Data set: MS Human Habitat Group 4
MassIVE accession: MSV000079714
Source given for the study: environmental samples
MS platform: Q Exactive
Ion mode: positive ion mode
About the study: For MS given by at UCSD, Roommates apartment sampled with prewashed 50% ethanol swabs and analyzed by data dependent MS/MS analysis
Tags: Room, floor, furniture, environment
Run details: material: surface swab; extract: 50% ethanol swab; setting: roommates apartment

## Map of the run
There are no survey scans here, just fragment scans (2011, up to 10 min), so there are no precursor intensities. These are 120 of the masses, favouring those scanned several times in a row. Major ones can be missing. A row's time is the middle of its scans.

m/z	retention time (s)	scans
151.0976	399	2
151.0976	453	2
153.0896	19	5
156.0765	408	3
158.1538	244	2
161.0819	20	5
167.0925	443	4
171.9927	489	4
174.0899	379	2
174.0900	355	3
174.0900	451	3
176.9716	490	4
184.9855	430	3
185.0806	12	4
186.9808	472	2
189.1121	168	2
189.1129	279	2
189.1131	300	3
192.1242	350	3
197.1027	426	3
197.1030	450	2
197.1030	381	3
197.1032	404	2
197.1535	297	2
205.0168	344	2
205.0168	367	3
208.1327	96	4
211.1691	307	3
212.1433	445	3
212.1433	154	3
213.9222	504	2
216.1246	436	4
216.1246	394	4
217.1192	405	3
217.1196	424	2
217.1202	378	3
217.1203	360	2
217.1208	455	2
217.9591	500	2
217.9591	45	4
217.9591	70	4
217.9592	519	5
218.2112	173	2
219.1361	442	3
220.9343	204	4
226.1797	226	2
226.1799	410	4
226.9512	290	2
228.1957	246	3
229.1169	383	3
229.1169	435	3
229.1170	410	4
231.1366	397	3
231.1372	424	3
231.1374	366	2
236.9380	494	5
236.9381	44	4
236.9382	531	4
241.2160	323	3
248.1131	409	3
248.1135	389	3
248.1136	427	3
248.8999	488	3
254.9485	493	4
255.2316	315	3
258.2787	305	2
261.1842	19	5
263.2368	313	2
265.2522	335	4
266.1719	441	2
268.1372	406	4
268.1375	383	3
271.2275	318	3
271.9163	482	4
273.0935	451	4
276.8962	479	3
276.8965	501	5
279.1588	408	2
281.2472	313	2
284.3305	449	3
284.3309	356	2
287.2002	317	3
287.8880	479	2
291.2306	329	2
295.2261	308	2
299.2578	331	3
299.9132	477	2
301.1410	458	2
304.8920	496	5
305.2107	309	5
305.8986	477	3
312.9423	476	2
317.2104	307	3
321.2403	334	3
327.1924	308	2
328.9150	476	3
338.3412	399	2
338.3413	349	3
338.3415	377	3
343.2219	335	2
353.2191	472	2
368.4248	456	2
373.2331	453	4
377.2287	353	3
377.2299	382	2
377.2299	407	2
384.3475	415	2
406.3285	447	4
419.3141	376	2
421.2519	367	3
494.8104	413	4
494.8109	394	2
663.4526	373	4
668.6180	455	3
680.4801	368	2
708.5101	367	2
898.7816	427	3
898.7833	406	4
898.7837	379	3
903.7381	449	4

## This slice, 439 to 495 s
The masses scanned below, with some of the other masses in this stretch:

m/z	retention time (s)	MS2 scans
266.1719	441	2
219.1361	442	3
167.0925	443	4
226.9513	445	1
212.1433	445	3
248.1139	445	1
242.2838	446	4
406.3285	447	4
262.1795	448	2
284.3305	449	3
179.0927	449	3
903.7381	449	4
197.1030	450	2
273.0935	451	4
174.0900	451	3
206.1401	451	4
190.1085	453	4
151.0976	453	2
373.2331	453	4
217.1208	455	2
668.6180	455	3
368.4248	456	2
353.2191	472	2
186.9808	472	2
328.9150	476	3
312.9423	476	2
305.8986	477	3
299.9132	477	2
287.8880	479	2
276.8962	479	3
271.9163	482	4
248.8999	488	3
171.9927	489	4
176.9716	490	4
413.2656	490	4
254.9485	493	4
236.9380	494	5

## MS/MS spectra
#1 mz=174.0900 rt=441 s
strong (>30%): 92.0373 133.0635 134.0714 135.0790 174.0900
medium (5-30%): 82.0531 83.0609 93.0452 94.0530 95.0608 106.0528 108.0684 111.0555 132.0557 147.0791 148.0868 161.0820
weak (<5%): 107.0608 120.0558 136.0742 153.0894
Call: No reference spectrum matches. Formula: undetermined. By mass alone: 134.0714 C7H8N3+, 132.0557 C7H6N3+, 95.0608 C5H7N2+.

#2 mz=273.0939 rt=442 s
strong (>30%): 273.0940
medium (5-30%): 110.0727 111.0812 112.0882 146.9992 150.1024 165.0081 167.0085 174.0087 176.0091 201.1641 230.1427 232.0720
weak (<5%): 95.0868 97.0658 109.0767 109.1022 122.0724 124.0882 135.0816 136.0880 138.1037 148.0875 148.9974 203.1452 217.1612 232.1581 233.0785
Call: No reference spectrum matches. Formula: undetermined. By mass alone: 150.1024 C8H12N3+, 111.0812 C7H11O+, 109.1022 C8H13+, 97.0658 C6H9O+.

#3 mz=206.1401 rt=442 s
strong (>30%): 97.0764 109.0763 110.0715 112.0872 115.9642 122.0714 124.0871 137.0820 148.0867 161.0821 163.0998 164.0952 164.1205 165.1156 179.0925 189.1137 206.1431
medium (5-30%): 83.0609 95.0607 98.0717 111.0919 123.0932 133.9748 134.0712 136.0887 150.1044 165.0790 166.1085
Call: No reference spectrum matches. Formula: undetermined. Losses from the precursor: NH3 to 189.1137, C2H7N to 161.0821. By mass alone: 148.0867 C8H10N3+, 134.0712 C7H8N3+, 124.0871 C6H10N3+, 122.0714 C6H8N3+, 112.0872 C5H10N3+, 111.0919 C6H11N2+, 110.0715 C5H8N3+, 109.0763 C6H9N2+, 97.0764 C5H9N2+, 95.0607 C5H7N2+, 83.0609 C4H7N2+.

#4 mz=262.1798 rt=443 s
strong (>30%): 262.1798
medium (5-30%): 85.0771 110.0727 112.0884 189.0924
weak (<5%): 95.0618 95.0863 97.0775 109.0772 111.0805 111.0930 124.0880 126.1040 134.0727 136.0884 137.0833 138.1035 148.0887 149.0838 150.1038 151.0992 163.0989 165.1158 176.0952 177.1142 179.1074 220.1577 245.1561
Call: Ion formula C16H24NO2+; adduct and structure open. (p = 0.92).
Annotated peaks: 95.0863 C7H11+ loss of C9H13NO2; 111.0805 C7H11O+ loss of C9H13NO; 134.0727 C9H10O+•; 136.0884 C9H12O+•; 137.0833 C8H11NO+•; 148.0887 C10H12O+•; 149.0838 C9H11NO+•; 150.1038 C10H14O+•; 151.0992 C9H13NO+•; 163.0989 C10H13NO+•; 165.1158 C10H15NO+•; 179.1074 C11H15O2+ loss of C5H9N; 189.0924 C12H13O2+ loss of C4H11N; 262.1798 C16H24NO2+ precursor

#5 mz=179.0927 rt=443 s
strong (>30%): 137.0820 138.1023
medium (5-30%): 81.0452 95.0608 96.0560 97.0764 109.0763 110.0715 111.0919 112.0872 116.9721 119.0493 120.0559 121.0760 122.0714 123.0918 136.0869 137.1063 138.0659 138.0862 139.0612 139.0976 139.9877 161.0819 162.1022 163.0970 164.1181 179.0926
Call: Ion C8H11N4O+, likely [M+H]+ of C8H10N4O; structure open. (p = 0.83).
Annotated peaks: 81.0452 C4H5N2+ loss of C4H6N2O; 95.0608 C5H7N2+ loss of C3H4N2O; 96.0560 C4H6N3+ loss of C4H5NO; 97.0764 C5H9N2+ loss of C3H2N2O; 109.0763 C6H9N2+ loss of C2H2N2O; 110.0715 C5H8N3+ loss of C3H3NO; 111.0919 C6H11N2+ loss of C2N2O; 112.0872 C5H10N3+ loss of C3HNO; 120.0559 C6H6N3+ loss of C2H5NO; 121.0760 C7H9N2+ loss of CH2N2O; 122.0714 C6H8N3+ loss of C2H3NO; 123.0918 C7H11N2+ loss of CN2O; 136.0869 C7H10N3+ loss of HNCO; 137.0820 C6H9N4+ loss of C2H2O; 138.0659 C6H8N3O+ loss of C2H3N; 139.0612 C5H7N4O+ loss of C3H4; 161.0819 C8H9N4+ loss of H2O; 179.0926 C8H11N4O+ precursor

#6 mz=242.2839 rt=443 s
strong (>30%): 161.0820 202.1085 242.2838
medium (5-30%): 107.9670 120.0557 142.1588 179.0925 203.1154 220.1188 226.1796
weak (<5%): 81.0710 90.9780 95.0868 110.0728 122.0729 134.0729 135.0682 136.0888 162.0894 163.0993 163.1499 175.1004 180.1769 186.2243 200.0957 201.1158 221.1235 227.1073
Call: Best ion formula, uncertain: C16H36N+. Much of the strong signal is not assigned to this ion.

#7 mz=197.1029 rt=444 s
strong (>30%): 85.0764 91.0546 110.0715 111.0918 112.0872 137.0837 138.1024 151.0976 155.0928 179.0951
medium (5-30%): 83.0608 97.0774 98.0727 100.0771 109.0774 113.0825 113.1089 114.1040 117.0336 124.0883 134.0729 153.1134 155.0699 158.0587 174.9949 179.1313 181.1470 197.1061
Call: Ion C8H13N4O2+, likely [M+H]+ of C8H12N4O2; structure open. (p = 0.83).
Annotated peaks: 83.0608 C4H7N2+ loss of C4H6N2O2; 85.0764 C4H9N2+ loss of C4H4N2O2; 110.0715 C5H8N3+ loss of C3H5NO2; 111.0918 C6H11N2+ loss of C2H2N2O2; 112.0872 C5H10N3+ loss of C3H3NO2; 113.0825 C4H9N4+ loss of C4H4O2; 138.1024 C7H12N3+ loss of CHNO2; 151.0976 C7H11N4+ loss of CH2O2; 153.1134 C7H13N4+ loss of CO2; 155.0699 C6H9N3O2+•; 155.0928 C6H11N4O+ loss of C2H2O; 197.1061 C8H13N4O2+ precursor
Candidates for C8H12N4O2 [M+H]+, with the chance of each: 2-acetamido-3-(1H-imidazol-5-yl)propanamide, CC(=O)NC(Cc1cnc[nH]1)C(N)=O (0.09); N-acetyl-2-amino-3-(1H-imidazol-5-yl)propanamide, CC(=O)NC(=O)C(N)Cc1cnc[nH]1 (0.06); CC(=N)NC(Cc1cnc[nH]1)C(=O)O (in silico) (0.03); other (0.82)

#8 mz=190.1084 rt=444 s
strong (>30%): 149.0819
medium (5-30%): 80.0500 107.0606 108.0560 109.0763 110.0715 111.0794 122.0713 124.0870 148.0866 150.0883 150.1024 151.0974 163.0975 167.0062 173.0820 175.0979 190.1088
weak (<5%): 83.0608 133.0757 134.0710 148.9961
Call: Ion formula C9H12N5+; adduct and structure open. (p = 0.97).
Annotated peaks: 80.0500 C5H6N+ loss of C4H6N4; 83.0608 C4H7N2+ loss of C5H5N3; 107.0606 C6H7N2+ loss of C3H5N3; 108.0560 C5H6N3+ loss of C4H6N2; 109.0763 C6H9N2+ loss of C3H3N3; 110.0715 C5H8N3+ loss of C4H4N2; 122.0713 C6H8N3+ loss of C3H4N2; 124.0870 C6H10N3+ loss of C3H2N2; 133.0757 C8H9N2+ loss of CH3N3; 134.0710 C7H8N3+ loss of C2H4N2; 148.0866 C8H10N3+ loss of CH2N2; 149.0819 C7H9N4+ loss of C2H3N; 150.1024 C8H12N3+ loss of CN2; 151.0974 C7H11N4+ loss of C2HN; 163.0975 C8H11N4+ loss of HCN; 173.0820 C9H9N4+ loss of NH3; 190.1088 C9H12N5+ precursor

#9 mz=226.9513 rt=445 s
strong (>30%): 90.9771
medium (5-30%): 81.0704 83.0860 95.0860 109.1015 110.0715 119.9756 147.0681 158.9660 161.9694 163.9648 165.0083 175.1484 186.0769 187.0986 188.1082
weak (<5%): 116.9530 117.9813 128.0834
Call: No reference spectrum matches. Formula: undetermined.

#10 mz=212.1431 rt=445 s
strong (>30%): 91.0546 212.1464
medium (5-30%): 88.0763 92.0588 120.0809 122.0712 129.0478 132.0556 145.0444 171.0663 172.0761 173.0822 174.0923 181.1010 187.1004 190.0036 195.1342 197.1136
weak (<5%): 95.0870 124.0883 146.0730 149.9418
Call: Likely dibemethine, CN(Cc1ccccc1)Cc1ccccc1 (C15H17N, [M+H]+). (p = 0.76).
Annotated peaks: 91.0546 C7H7+ benzyl/tropylium; 120.0809 C8H10N+ (*N(C)Cc1ccccc1); 181.1010 C14H13+ loss of CH5N; 212.1464 C15H18N+ precursor
Candidates for C15H17N [M+H]+, with the chance of each: dibemethine, CN(Cc1ccccc1)Cc1ccccc1 (0.76); other (0.24)

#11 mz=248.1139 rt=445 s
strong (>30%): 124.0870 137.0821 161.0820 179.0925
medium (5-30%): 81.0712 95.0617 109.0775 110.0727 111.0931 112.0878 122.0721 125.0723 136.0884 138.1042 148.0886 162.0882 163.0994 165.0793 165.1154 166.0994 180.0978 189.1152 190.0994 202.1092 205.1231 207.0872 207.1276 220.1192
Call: Best ion formula, uncertain: C11H14N5O2+. (p = 0.61).
Annotated peaks: 112.0878 C5H10N3+ loss of C6H4N2O2; 122.0721 C6H8N3+ loss of C5H6N2O2; 124.0870 C6H10N3+ loss of C5H4N2O2; 125.0723 C6H9N2O+ loss of C5H5N3O; 137.0821 C6H9N4+ loss of C5H5NO2; 161.0820 C8H9N4+ loss of C3H5NO2; 179.0925 C8H11N4O+ loss of C3H3NO; 202.1092 C10H12N5+ loss of CH2O2; 220.1192 C10H14N5O+ loss of CO

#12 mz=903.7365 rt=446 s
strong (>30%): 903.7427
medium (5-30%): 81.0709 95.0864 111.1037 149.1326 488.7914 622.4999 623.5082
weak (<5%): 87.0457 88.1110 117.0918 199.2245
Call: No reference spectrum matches. Formula: undetermined. By mass alone: 149.1326 C11H17+, 117.0918 C6H13O2+, 95.0864 C7H11+.

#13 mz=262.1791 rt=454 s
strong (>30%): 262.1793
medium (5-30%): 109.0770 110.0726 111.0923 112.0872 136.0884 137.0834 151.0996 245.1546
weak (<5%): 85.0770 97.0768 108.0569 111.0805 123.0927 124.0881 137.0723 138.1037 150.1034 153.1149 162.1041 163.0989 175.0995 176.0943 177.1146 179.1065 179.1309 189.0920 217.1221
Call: Best ion formula, uncertain: C16H24NO2+. (p = 0.81).
Annotated peaks: 108.0569 C7H8O+•; 111.0805 C7H11O+ loss of C9H13NO; 136.0884 C9H12O+•; 137.0834 C8H11NO+•; 150.1034 C10H14O+•; 151.0996 C9H13NO+•; 162.1041 C11H14O+•; 163.0989 C10H13NO+•; 175.0995 C11H13NO+•; 179.1065 C11H15O2+ loss of C5H9N; 179.1309 C11H17NO+•; 189.0920 C12H13O2+ loss of C4H11N; 217.1221 C14H17O2+ loss of C2H7N; 245.1546 C16H21O2+ loss of NH3; 262.1793 C16H24NO2+ precursor

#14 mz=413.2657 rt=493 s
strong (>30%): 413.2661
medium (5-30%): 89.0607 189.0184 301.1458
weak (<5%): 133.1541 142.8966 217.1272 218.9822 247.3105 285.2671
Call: Ion formula C24H38NaO4+; adduct and structure open.

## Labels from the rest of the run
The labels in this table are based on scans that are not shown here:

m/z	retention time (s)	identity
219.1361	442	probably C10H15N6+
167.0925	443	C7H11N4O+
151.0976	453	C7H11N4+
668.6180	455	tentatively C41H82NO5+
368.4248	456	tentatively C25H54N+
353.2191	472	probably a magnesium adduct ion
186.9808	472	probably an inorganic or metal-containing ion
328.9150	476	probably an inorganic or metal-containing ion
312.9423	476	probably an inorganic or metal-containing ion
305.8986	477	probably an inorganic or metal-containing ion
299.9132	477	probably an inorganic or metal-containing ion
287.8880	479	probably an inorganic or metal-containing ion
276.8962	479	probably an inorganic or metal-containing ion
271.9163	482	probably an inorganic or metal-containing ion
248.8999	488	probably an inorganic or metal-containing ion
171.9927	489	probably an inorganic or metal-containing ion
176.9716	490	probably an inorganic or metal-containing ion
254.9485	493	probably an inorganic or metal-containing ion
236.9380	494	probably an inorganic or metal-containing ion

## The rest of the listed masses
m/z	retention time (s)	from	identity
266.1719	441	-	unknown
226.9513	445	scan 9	unknown
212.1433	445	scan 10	likely dibemethine, C15H17N [M+H]+
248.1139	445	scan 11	tentatively C11H14N5O2+
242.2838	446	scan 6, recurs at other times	tentatively C16H36N+ (the spectrum may be mixed) (perhaps background, or a peak's tail)
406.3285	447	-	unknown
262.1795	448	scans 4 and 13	C16H24NO2+
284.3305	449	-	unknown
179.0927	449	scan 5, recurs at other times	probably C8H10N4O [M+H]+ (perhaps background, or a peak's tail)
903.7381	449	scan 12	unknown
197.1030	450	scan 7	probably C8H12N4O2 [M+H]+
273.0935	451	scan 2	unknown
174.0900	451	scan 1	unknown
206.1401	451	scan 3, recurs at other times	unknown (perhaps background, or a peak's tail)
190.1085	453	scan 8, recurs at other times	C9H12N5+ (perhaps background, or a peak's tail)
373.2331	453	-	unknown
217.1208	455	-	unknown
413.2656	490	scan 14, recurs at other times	probably C24H38NaO4+ (perhaps background, or a peak's tail)